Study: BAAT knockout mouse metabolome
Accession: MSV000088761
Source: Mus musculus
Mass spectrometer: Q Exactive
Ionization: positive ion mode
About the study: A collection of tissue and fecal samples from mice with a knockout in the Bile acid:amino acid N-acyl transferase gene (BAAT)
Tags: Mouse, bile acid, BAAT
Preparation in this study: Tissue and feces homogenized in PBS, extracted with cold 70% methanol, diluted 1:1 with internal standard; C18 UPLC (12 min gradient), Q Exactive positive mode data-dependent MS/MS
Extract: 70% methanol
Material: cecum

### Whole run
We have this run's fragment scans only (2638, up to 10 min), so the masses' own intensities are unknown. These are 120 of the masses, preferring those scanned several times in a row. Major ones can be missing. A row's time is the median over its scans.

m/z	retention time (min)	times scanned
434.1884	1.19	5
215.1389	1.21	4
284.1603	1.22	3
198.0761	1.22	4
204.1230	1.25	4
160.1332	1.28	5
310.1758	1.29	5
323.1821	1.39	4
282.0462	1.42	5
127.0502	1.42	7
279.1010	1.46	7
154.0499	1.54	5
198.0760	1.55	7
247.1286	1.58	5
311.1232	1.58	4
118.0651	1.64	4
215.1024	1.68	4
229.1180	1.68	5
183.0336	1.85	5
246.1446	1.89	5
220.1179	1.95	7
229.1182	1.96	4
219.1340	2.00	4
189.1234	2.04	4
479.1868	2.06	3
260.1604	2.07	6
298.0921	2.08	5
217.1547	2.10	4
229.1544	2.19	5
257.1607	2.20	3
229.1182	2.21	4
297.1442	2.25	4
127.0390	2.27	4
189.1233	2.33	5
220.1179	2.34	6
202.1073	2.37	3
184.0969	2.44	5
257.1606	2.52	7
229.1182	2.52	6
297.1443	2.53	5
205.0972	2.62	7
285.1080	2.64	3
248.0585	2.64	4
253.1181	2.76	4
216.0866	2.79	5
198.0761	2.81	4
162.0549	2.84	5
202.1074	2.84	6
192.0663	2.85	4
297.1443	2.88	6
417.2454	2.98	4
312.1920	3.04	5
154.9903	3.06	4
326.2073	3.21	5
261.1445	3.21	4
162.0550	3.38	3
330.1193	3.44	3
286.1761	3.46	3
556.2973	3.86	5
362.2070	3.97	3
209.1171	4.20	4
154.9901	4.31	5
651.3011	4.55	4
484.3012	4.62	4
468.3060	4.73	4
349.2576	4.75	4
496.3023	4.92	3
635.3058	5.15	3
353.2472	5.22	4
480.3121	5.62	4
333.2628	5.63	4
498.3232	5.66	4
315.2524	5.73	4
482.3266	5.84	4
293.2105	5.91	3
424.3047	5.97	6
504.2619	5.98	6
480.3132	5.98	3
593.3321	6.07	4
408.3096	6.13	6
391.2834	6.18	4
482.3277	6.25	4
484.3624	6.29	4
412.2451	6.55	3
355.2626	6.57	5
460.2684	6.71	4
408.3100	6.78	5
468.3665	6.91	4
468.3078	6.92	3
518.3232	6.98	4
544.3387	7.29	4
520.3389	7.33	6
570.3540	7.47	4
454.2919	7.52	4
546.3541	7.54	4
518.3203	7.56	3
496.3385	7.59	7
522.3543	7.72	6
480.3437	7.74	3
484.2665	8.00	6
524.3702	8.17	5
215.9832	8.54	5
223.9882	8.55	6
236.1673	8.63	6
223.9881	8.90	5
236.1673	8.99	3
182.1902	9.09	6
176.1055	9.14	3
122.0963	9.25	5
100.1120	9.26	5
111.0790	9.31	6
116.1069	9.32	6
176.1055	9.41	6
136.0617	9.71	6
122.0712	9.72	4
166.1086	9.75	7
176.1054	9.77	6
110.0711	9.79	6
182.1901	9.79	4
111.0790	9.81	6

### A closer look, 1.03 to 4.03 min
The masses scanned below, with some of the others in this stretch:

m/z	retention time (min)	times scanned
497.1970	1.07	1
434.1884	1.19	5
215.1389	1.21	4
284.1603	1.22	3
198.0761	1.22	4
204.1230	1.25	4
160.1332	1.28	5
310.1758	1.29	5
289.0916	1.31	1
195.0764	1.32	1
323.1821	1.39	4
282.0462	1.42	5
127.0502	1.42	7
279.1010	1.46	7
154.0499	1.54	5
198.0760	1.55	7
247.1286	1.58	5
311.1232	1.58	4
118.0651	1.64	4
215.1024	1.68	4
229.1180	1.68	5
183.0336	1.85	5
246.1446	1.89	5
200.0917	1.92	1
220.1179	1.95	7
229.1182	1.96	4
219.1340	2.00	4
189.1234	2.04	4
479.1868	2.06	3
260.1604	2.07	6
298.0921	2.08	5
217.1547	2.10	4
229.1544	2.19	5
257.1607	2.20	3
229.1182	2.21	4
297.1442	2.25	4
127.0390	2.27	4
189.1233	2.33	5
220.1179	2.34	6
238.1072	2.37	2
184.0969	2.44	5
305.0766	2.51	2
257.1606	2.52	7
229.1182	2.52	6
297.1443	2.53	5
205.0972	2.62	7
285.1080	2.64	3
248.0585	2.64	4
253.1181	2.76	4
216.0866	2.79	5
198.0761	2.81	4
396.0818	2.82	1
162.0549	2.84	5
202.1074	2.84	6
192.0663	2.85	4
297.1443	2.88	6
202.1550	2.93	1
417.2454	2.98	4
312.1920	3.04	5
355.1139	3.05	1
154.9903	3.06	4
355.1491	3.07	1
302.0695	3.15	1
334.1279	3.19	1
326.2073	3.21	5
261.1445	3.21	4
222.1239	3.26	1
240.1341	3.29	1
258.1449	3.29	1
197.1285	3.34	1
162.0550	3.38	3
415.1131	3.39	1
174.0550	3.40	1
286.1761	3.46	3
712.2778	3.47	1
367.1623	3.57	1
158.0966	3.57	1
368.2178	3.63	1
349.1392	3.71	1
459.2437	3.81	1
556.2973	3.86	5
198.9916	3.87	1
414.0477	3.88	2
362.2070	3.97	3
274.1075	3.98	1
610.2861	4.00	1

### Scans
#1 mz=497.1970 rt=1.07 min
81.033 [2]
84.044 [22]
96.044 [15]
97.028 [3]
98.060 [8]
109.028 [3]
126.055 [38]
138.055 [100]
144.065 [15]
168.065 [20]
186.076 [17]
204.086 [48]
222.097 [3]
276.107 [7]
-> (NAG)(NAM)-None, C19H32N2O13, [M+H]+, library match (level 2). SMILES CC(=O)NC1C(OC2C(CO)OC(O)C(NC(C)=O)C2OC(C)C(=O)O)OC(CO)C(O)C1O Stereochemistry is not determined.
Peak formulas, by exact mass: 276.107 C11H18NO7+ | 204.086 C8H14NO5+ HexNAc oxonium | 186.076 C8H12NO4+ | 168.065 C8H10NO3+ | 144.065 C6H10NO3+ | 138.055 C7H8NO2+ | 126.055 C6H8NO2+ | 98.060 C5H8NO+ | 84.044 C4H6NO+

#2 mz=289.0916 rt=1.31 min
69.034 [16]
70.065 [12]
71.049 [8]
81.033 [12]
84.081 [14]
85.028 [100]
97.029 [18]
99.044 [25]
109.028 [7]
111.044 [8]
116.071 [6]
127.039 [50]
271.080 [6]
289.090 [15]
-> Ion C12H17O8+; neutral C12H16O8, RDBE 5; structure open.
Peak formulas, by exact mass: 289.090 precursor | 127.039 C6H7O3+ | 111.044 C6H7O2+ | 109.028 C6H5O2+ | 99.044 C5H7O2+ | 97.029 C5H5O2+ | 85.028 C4H5O2+ | 81.033 C5H5O+ | 71.049 C4H7O+ | 69.034 C4H5O+

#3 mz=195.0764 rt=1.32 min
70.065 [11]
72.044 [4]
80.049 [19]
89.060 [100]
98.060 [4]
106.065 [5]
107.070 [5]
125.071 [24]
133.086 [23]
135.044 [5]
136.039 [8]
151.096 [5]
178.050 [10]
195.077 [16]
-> Likely formula C9H10N2O3 ([M+H]+, ion C9H11N2O3+).

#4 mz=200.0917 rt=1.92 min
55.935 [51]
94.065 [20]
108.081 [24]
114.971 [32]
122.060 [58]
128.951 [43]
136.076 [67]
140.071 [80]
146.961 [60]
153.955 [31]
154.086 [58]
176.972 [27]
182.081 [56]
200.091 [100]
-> Ion formula C9H14NO4+; adduct and structure open.
Peak formulas, by exact mass: 200.091 precursor | 182.081 C9H12NO3+ | 154.086 C8H12NO2+ | 140.071 C7H10NO2+ | 136.076 C8H10NO+ | 122.060 C7H8NO+ | 108.081 C7H10N+ | 94.065 C6H8N+

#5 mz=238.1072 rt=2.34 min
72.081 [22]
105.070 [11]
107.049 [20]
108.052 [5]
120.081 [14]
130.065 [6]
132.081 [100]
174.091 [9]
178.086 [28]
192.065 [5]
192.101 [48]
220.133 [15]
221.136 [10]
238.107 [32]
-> Likely formula C12H15NO4 ([M+H]+, ion C12H16NO4+).
Peak formulas, by exact mass: 238.107 precursor | 192.101 C11H14NO2+ | 192.065 C10H10NO3+ | 178.086 C10H12NO2+ | 174.091 C11H12NO+ | 132.081 C9H10N+ | 130.065 C9H8N+ | 120.081 C8H10N+ | 107.049 C7H7O+ | 105.070 C8H9+ | 72.081 C4H10N+
Candidates for C12H15NO4 [M+H]+, with the chance of each: 2-(2-carboxyethylamino)-3-phenylpropanoic acid, O=C(O)CCNC(Cc1ccccc1)C(=O)O (in silico) (0.22) | not listed (0.78)

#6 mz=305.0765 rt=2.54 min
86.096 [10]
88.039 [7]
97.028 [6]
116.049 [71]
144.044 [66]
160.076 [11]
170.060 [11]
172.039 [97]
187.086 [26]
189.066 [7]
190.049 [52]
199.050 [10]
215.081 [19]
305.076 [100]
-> Likely formula C14H12N2O6 ([M+H]+, ion C14H13N2O6+).
Peak formulas, by exact mass: 305.076 precursor | 215.081 C12H11N2O2+ | 199.050 C11H7N2O2+ | 190.049 C10H8NO3+ | 189.066 C10H9N2O2+ | 187.086 C11H11N2O+ | 172.039 C10H6NO2+ | 170.060 C11H8NO+ | 160.076 C10H10NO+ | 144.044 C9H6NO+ | 116.049 C8H6N+ | 97.028 C5H5O2+ | 88.039 C3H6NO2+
Candidates for C14H12N2O6 [M+H]+, with the chance of each: 2-(2-oxo-1,2-dihydroquinoline-4-carboxamido)succinic acid, O=C(O)CC(NC(=O)c1cc(O)nc2ccccc12)C(=O)O (0.17) | not listed (0.83)

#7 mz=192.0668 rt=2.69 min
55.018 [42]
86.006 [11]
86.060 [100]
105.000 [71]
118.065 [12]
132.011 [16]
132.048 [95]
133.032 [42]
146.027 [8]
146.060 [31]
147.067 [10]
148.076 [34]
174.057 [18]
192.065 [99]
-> Losses from the precursor: H2O to 174.057. By mass alone: 118.065 C8H8N+, 86.060 C4H8NO+, 55.018 C3H3O+.

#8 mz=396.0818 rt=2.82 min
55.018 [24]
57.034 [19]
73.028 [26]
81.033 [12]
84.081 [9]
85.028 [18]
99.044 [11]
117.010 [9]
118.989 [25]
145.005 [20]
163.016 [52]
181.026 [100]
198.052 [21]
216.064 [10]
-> Ion formula C12H24Cl2NO9+; adduct and structure open. Likely class: Organooxygen compounds.
Peak formulas, by exact mass: 216.064 C6H15ClNO5+ | 198.052 C6H13ClNO4+ | 181.026 C6H10ClO4+ | 163.016 C6H8ClO3+ | 145.005 C6H6ClO2+ | 118.989 C4H4ClO2+ | 117.010 C5H6ClO+ | 99.044 C5H7O2+ | 85.028 C4H5O2+ | 81.033 C5H5O+ | 73.028 C3H5O2+ | 57.034 C3H5O+ | 55.018 C3H3O+

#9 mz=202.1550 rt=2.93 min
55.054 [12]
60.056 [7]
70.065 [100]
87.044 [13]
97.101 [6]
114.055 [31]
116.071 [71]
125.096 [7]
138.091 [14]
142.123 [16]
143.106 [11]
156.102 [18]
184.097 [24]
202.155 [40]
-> Likely formula C9H19N3O2 ([M+H]+, ion C9H20N3O2+).
Peak formulas, by exact mass: 202.155 precursor | 156.102 C8H14NO2+ | 143.106 C8H15O2+ | 142.123 C8H16NO+ | 138.091 C8H12NO+ | 125.096 C8H13O+ | 116.071 C5H10NO2+ | 114.055 C5H8NO2+ | 97.101 C7H13+ | 87.044 C4H7O2+ | 70.065 C4H8N+ | 55.054 C4H7+
Candidates for C9H19N3O2 [M+H]+, with the chance of each: 5-(diaminomethylideneamino)-2-propylpentanoic acid, CCCC(CCCN=C(N)N)C(=O)O (0.18) | 5-(diaminomethylideneamino)-2-propan-2-ylpentanoic acid, CC(C)C(CCCN=C(N)N)C(=O)O (0.05) | 2-(4-hydroxy-6-methyl-5-oxoheptyl)guanidine, CC(C)C(=O)C(O)CCCN=C(N)N (0.03) | 8-(diaminomethylideneamino)octanoic acid, NC(N)=NCCCCCCCC(=O)O (0.03) | not listed (0.71)

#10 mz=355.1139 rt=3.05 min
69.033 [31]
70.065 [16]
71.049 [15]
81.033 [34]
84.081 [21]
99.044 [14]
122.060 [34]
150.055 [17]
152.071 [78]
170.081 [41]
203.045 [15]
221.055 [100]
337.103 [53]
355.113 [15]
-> Ion formula probably C15H19N2O8+.
Peak formulas, by exact mass: 355.113 precursor | 337.103 C15H17N2O7+ | 221.055 C10H9N2O4+ | 203.045 C10H7N2O3+ | 170.081 C8H12NO3+ | 152.071 C8H10NO2+ | 150.055 C8H8NO2+ | 122.060 C7H8NO+ | 99.044 C5H7O2+ | 84.081 C5H10N+ | 81.033 C5H5O+ | 71.049 C4H7O+ | 70.065 C4H8N+ | 69.033 C4H5O+

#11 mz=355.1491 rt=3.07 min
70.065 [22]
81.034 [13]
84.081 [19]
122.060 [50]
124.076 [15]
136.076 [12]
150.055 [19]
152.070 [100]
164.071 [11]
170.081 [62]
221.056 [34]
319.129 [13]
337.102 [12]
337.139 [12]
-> Ion formula probably C16H23N2O7+.
Peak formulas, by exact mass: 337.139 C16H21N2O6+ | 319.129 C16H19N2O5+ | 221.056 C10H9N2O4+ | 170.081 C8H12NO3+ | 164.071 C9H10NO2+ | 152.070 C8H10NO2+ | 150.055 C8H8NO2+ | 136.076 C8H10NO+ | 124.076 C7H10NO+ | 122.060 C7H8NO+ | 84.081 C5H10N+ | 81.034 C5H5O+ | 70.065 C4H8N+

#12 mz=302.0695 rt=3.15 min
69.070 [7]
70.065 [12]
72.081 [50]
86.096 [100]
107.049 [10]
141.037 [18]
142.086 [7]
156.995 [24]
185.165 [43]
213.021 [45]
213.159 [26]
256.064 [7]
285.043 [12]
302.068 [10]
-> Losses from the precursor: NH3 to 285.043. Formula candidates: C12H16NO6S+, score 0.73. Top candidate: [M+H]+ of C12H15NO6S. Assuming C12H16NO6S+: assigned product ions: 285.043 C12H13O6S+, 256.064 C11H14NO4S+, 213.021 C9H9O4S+, 156.995 C6H5O3S+, 142.086 C7H12NO2+, 141.037 C7H9OS+, 107.049 C7H7O+, 86.096 C5H12N+, 72.081 C4H10N+, 70.065 C4H8N+, 69.070 C5H9+.

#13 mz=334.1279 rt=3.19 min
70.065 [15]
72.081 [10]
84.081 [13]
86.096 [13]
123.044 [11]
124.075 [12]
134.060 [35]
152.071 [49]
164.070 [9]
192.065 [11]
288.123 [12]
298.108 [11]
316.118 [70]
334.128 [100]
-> Ion formula C17H20NO6+; adduct and structure open.
Peak formulas, by exact mass: 334.128 precursor | 316.118 C17H18NO5+ | 298.108 C17H16NO4+ | 288.123 C16H18NO4+ | 192.065 C10H10NO3+ | 164.070 C9H10NO2+ | 152.071 C8H10NO2+ | 134.060 C8H8NO+ | 124.075 C7H10NO+ | 123.044 C7H7O2+ | 86.096 C5H12N+ | 84.081 C5H10N+ | 72.081 C4H10N+ | 70.065 C4H8N+

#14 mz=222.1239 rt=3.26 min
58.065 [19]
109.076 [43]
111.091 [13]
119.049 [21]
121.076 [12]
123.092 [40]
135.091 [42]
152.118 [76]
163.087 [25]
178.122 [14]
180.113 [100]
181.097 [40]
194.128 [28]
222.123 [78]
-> Losses from the precursor: CO to 194.128, C2H2O to 180.113. By mass alone: 152.118 C8H14N3+, 135.091 C8H11N2+, 123.092 C7H11N2+, 121.076 C7H9N2+, 111.091 C6H11N2+, 109.076 C6H9N2+, 58.065 C3H8N+. Formula candidates: C11H16N3O2+, score 0.26.

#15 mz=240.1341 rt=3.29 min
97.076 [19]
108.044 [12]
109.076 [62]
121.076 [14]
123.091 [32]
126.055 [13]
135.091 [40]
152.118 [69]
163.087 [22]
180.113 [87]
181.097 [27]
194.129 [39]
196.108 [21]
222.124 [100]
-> C11H18N3O3+ fits the precursor's mass; [M+H]+ of C11H17N3O3. Structure not assigned.
Peak formulas, by exact mass: 222.124 C11H16N3O2+ | 196.108 C9H14N3O2+ | 194.129 C10H16N3O+ | 181.097 C9H13N2O2+ | 180.113 C9H14N3O+ | 163.087 C9H11N2O+ | 152.118 C8H14N3+ | 135.091 C8H11N2+ | 126.055 C6H8NO2+ | 123.091 C7H11N2+ | 121.076 C7H9N2+ | 109.076 C6H9N2+ | 108.044 C6H6NO+ | 97.076 C5H9N2+

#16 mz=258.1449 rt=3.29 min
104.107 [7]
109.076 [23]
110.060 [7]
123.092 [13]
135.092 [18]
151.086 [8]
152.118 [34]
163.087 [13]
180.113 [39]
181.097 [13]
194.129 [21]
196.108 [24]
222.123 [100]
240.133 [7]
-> Ion formula probably C11H20N3O4+.
Peak formulas, by exact mass: 240.133 C11H18N3O3+ | 222.123 C11H16N3O2+ | 196.108 C9H14N3O2+ | 194.129 C10H16N3O+ | 181.097 C9H13N2O2+ | 180.113 C9H14N3O+ | 163.087 C9H11N2O+ | 152.118 C8H14N3+ | 151.086 C8H11N2O+ | 135.092 C8H11N2+ | 123.092 C7H11N2+ | 110.060 C6H8NO+ | 109.076 C6H9N2+ | 104.107 C5H14NO+

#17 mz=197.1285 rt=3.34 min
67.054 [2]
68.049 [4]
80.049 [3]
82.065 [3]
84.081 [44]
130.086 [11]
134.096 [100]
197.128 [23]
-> Ion formula C10H17N2O2+; adduct and structure open.
Peak formulas, by exact mass: 197.128 precursor | 134.096 C9H12N+ | 130.086 C6H12NO2+ | 84.081 C5H10N+ | 68.049 C4H6N+

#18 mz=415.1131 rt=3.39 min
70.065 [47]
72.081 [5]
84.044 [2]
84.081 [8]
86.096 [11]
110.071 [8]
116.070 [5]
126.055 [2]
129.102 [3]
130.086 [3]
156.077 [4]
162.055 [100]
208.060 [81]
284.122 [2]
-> Ion formula probably C20H19N2O8+.
Peak formulas, by exact mass: 208.060 C10H10NO4+ | 162.055 C9H8NO2+ | 116.070 C5H10NO2+ | 84.081 C5H10N+ | 72.081 C4H10N+ | 70.065 C4H8N+

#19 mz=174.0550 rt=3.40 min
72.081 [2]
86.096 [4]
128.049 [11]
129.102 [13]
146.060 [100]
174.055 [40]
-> Likely formula C10H7NO2 ([M+H]+, ion C10H8NO2+).
Peak formulas, by exact mass: 174.055 precursor | 146.060 C9H8NO+ | 128.049 C9H6N+
Candidates for C10H7NO2 [M+H]+, with the chance of each: N-Phenylmaleimide, O=C1C=CC(=O)N1c1ccccc1 (0.06) | 2-quinolinecarboxylic acid, O=C(O)c1ccc2ccccc2n1 (0.05) | not listed (0.89)

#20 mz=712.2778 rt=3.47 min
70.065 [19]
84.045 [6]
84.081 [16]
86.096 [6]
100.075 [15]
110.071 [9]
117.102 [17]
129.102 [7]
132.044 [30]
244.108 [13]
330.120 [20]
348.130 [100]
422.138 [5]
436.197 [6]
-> By mass alone: 117.102 C5H13N2O+, 110.071 C5H8N3+, 100.075 C5H10NO+, 86.096 C5H12N+, 84.081 C5H10N+, 84.045 C4H6NO+, 70.065 C4H8N+. Often a marker: 84.081 (lysine or pipecolate immonium), 70.065 (proline immonium); isomers are possible.

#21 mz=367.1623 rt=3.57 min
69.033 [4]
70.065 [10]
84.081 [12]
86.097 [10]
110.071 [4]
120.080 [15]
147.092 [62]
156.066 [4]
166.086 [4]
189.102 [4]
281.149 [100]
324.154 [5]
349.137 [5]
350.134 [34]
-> Ion formula C16H28KN2O5+; adduct and structure open. This ion alone may not settle the call.
Peak formulas, by exact mass: 281.149 C14H21N2O4+ | 189.102 C11H13N2O+ | 166.086 C9H12NO2+ | 156.066 C7H10NO3+ | 147.092 C9H11N2+ | 120.080 C8H10N+ | 86.097 C5H12N+ | 84.081 C5H10N+ | 70.065 C4H8N+ | 69.033 C4H5O+

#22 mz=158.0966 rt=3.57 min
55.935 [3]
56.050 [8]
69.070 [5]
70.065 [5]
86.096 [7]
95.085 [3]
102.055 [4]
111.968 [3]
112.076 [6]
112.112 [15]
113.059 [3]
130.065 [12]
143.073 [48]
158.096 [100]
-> Ion formula C11H12N+; adduct and structure open. May be an in-source fragment.
Peak formulas, by exact mass: 158.096 precursor | 143.073 C10H9N+• | 130.065 C9H8N+ | 70.065 C4H8N+ | 69.070 C5H9+ | 56.050 C3H6N+

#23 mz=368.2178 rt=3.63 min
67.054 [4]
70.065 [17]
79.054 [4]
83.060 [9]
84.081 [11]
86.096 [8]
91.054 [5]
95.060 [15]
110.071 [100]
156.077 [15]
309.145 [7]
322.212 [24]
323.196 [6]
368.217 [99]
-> Likely formula C18H29N3O5 ([M+H]+, ion C18H30N3O5+).
Peak formulas, by exact mass: 368.217 precursor | 323.196 C17H27N2O4+ | 322.212 C17H28N3O3+ | 309.145 C15H21N2O5+ | 156.077 C6H10N3O2+ | 110.071 C5H8N3+ | 95.060 C5H7N2+ | 91.054 C7H7+ | 86.096 C5H12N+ | 84.081 C5H10N+ | 83.060 C4H7N2+ | 79.054 C6H7+ | 70.065 C4H8N+ | 67.054 C5H7+
Candidates for C18H29N3O5 [M+H]+, with the chance of each: O=C(O)CCCCCCCCCCC(=O)NC(Cc1cnc[nH]1)C(=O)O (in silico) (0.21) | not listed (0.79)

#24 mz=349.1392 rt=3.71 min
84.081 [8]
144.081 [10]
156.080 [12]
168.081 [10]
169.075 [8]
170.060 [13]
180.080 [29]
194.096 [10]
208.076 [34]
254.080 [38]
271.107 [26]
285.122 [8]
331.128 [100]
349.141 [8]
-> Likely formula C17H20N2O6 ([M+H]+, ion C17H21N2O6+).
Peak formulas, by exact mass: 349.141 precursor | 331.128 C17H19N2O5+ | 285.122 C16H17N2O3+ | 271.107 C15H15N2O3+ | 254.080 C15H12NO3+ | 208.076 C14H10NO+ | 194.096 C14H12N+ | 180.080 C13H10N+ | 170.060 C11H8NO+ | 169.075 C11H9N2+ | 168.081 C12H10N+ | 156.080 C11H10N+ | 144.081 C10H10N+ | 84.081 C5H10N+

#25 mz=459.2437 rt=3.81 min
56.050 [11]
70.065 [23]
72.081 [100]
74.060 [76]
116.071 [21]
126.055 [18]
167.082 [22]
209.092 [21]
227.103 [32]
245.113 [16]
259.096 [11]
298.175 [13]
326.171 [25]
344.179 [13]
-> Likely formula C20H34N4O8 ([M+H]+, ion C20H35N4O8+).
Peak formulas, by exact mass: 326.171 C15H24N3O5+ | 298.175 C14H24N3O4+ | 245.113 C10H17N2O5+ | 227.103 C10H15N2O4+ | 209.092 C10H13N2O3+ | 167.082 C8H11N2O2+ | 126.055 C6H8NO2+ | 116.071 C5H10NO2+ | 74.060 C3H8NO+ | 72.081 C4H10N+ | 70.065 C4H8N+ | 56.050 C3H6N+
Candidates for C20H34N4O8 [M+H]+, with the chance of each: CC(=O)NC(C(=O)NC(C(=O)NC(C(=O)N1CCCC1C(=O)O)C(C)C)C(C)O)C(C)O (in silico) (0.18) | not listed (0.82)

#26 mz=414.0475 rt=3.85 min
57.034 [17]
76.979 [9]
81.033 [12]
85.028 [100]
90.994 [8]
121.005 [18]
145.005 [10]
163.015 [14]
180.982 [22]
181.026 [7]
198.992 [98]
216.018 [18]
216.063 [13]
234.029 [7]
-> Level 3: C12H19Cl3O8 | [M+NH4]+ | Sucralose or isomer | OCC1OC(OC2(CCl)OC(CCl)C(O)C2O)C(O)C(O)C1Cl.
Peak formulas, by exact mass: 234.029 C6H14Cl2NO4+ | 216.063 C6H15ClNO5+ | 216.018 C6H12Cl2NO3+ | 198.992 C6H9Cl2O3+ | 181.026 C6H10ClO4+ | 180.982 C6H7Cl2O2+ | 163.015 C6H8ClO3+ | 145.005 C6H6ClO2+ | 121.005 C4H6ClO2+ | 90.994 C3H4ClO+ | 85.028 C4H5O2+

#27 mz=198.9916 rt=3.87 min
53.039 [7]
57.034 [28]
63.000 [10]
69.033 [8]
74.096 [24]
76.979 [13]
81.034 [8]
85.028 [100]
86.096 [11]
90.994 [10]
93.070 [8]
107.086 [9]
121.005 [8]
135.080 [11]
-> By mass alone: 57.034 C3H5O+.

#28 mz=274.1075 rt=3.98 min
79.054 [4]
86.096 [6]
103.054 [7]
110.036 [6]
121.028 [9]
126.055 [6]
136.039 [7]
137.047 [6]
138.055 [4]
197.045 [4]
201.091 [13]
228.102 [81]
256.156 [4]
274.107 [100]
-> Likely formula C15H15NO4 ([M+H]+, ion C15H16NO4+). Likely class: Carboxylic acids and derivatives.
Peak formulas, by exact mass: 274.107 precursor | 228.102 C14H14NO2+ | 201.091 C13H13O2+ | 138.055 C7H8NO2+ | 136.039 C7H6NO2+ | 126.055 C6H8NO2+ | 121.028 C7H5O2+ | 103.054 C8H7+ | 79.054 C6H7+

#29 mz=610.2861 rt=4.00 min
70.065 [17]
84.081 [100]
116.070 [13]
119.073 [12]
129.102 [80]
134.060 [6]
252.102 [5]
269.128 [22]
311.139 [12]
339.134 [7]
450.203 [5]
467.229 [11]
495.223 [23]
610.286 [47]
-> Likely formula C31H39N5O8 ([M+H]+, ion C31H40N5O8+).
Peak formulas, by exact mass: 610.286 precursor | 495.223 C26H31N4O6+ | 467.229 C25H31N4O5+ | 450.203 C25H28N3O5+ | 339.134 C19H19N2O4+ | 311.139 C18H19N2O3+ | 269.128 C16H17N2O2+ | 252.102 C16H14NO2+ | 134.060 C8H8NO+ | 129.102 C6H13N2O+ | 119.073 C8H9N+• | 116.070 C5H10NO2+ | 84.081 C5H10N+ | 70.065 C4H8N+

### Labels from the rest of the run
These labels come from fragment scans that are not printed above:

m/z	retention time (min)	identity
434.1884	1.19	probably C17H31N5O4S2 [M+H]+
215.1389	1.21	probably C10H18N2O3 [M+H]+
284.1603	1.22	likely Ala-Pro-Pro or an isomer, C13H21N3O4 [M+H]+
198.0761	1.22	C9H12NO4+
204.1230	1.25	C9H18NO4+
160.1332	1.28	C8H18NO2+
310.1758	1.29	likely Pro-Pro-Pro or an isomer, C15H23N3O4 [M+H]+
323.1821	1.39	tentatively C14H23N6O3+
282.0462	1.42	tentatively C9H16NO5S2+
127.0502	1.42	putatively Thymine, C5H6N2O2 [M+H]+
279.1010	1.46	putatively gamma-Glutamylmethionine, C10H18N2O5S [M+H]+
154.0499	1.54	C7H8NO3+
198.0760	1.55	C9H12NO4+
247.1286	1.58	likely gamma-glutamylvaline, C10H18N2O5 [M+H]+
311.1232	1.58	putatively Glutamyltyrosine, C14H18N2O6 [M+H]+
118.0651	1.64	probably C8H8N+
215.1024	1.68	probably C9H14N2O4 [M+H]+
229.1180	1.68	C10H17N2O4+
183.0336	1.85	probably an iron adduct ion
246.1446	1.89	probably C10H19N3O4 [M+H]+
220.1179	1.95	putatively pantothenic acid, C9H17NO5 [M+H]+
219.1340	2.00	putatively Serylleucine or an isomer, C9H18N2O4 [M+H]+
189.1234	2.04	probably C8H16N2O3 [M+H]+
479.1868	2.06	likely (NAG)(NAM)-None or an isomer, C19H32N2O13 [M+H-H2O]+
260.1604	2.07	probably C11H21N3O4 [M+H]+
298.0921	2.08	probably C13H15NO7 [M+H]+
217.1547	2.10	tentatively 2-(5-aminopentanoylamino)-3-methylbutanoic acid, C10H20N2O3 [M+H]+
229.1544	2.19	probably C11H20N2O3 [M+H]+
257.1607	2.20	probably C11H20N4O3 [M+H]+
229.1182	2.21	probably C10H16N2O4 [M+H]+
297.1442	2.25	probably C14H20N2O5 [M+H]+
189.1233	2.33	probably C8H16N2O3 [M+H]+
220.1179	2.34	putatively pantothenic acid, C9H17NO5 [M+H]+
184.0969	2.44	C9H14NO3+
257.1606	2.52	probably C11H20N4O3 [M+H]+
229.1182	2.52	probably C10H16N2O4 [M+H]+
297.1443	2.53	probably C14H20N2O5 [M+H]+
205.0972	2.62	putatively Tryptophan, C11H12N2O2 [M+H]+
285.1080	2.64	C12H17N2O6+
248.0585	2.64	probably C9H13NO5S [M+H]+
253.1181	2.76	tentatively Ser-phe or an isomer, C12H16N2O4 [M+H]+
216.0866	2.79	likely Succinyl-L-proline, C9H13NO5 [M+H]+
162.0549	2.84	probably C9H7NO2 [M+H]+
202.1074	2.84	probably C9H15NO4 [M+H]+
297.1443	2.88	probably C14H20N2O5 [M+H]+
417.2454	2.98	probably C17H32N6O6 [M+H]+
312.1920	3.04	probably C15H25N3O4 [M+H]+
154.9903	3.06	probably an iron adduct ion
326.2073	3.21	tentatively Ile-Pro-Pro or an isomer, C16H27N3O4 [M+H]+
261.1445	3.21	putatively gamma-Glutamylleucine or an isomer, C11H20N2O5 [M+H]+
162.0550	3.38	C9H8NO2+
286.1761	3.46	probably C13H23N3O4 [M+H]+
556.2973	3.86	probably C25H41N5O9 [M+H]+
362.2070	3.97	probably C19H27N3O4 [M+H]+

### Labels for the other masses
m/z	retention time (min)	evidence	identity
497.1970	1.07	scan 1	putatively (NAG)(NAM)-None, C19H32N2O13 [M+H]+
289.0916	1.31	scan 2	C12H17O8+
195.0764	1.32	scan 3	probably C9H10N2O3 [M+H]+
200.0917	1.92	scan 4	C9H14NO4+
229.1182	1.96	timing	probably [M+H-NH3]+ of the molecule that gives 246.1446 (C10H19N3O4)
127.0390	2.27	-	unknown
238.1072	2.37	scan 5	probably C12H15NO4 [M+H]+
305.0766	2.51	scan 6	probably C14H12N2O6 [M+H]+
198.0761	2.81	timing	probably [M+H-H2O]+ of the molecule that gives 216.0866 (likely Succinyl-L-proline)
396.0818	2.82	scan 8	C12H24Cl2NO9+
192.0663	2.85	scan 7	unknown
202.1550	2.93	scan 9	probably C9H19N3O2 [M+H]+
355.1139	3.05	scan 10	tentatively C15H19N2O8+
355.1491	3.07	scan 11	tentatively C16H23N2O7+
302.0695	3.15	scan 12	unknown
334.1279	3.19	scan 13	C17H20NO6+
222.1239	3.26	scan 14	unknown
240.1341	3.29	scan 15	probably C11H17N3O3 [M+H]+
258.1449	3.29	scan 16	tentatively C11H20N3O4+
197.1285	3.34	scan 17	C10H17N2O2+
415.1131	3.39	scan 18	tentatively C20H19N2O8+
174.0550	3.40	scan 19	probably C10H7NO2 [M+H]+
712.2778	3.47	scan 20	unknown
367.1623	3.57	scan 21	probably C16H28KN2O5+
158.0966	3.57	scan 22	C11H12N+
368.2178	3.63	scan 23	probably C18H29N3O5 [M+H]+
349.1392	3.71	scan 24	probably C17H20N2O6 [M+H]+
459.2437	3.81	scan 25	probably C20H34N4O8 [M+H]+
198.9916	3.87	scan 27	unknown
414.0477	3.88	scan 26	tentatively Sucralose or an isomer, C12H19Cl3O8 [M+NH4]+
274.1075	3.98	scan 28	probably C15H15NO4 [M+H]+
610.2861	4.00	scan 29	probably C31H39N5O8 [M+H]+

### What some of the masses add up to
- At 1.89 min, 2 masses probably come from one molecule, C10H19N3O4: 246.1446 [M+H]+ and 229.1182 [M+H-NH3]+.
- At 2.79 min, 2 masses probably come from one molecule, likely Succinyl-L-proline (C9H13NO5): 216.0866 [M+H]+ and 198.0761 [M+H-H2O]+.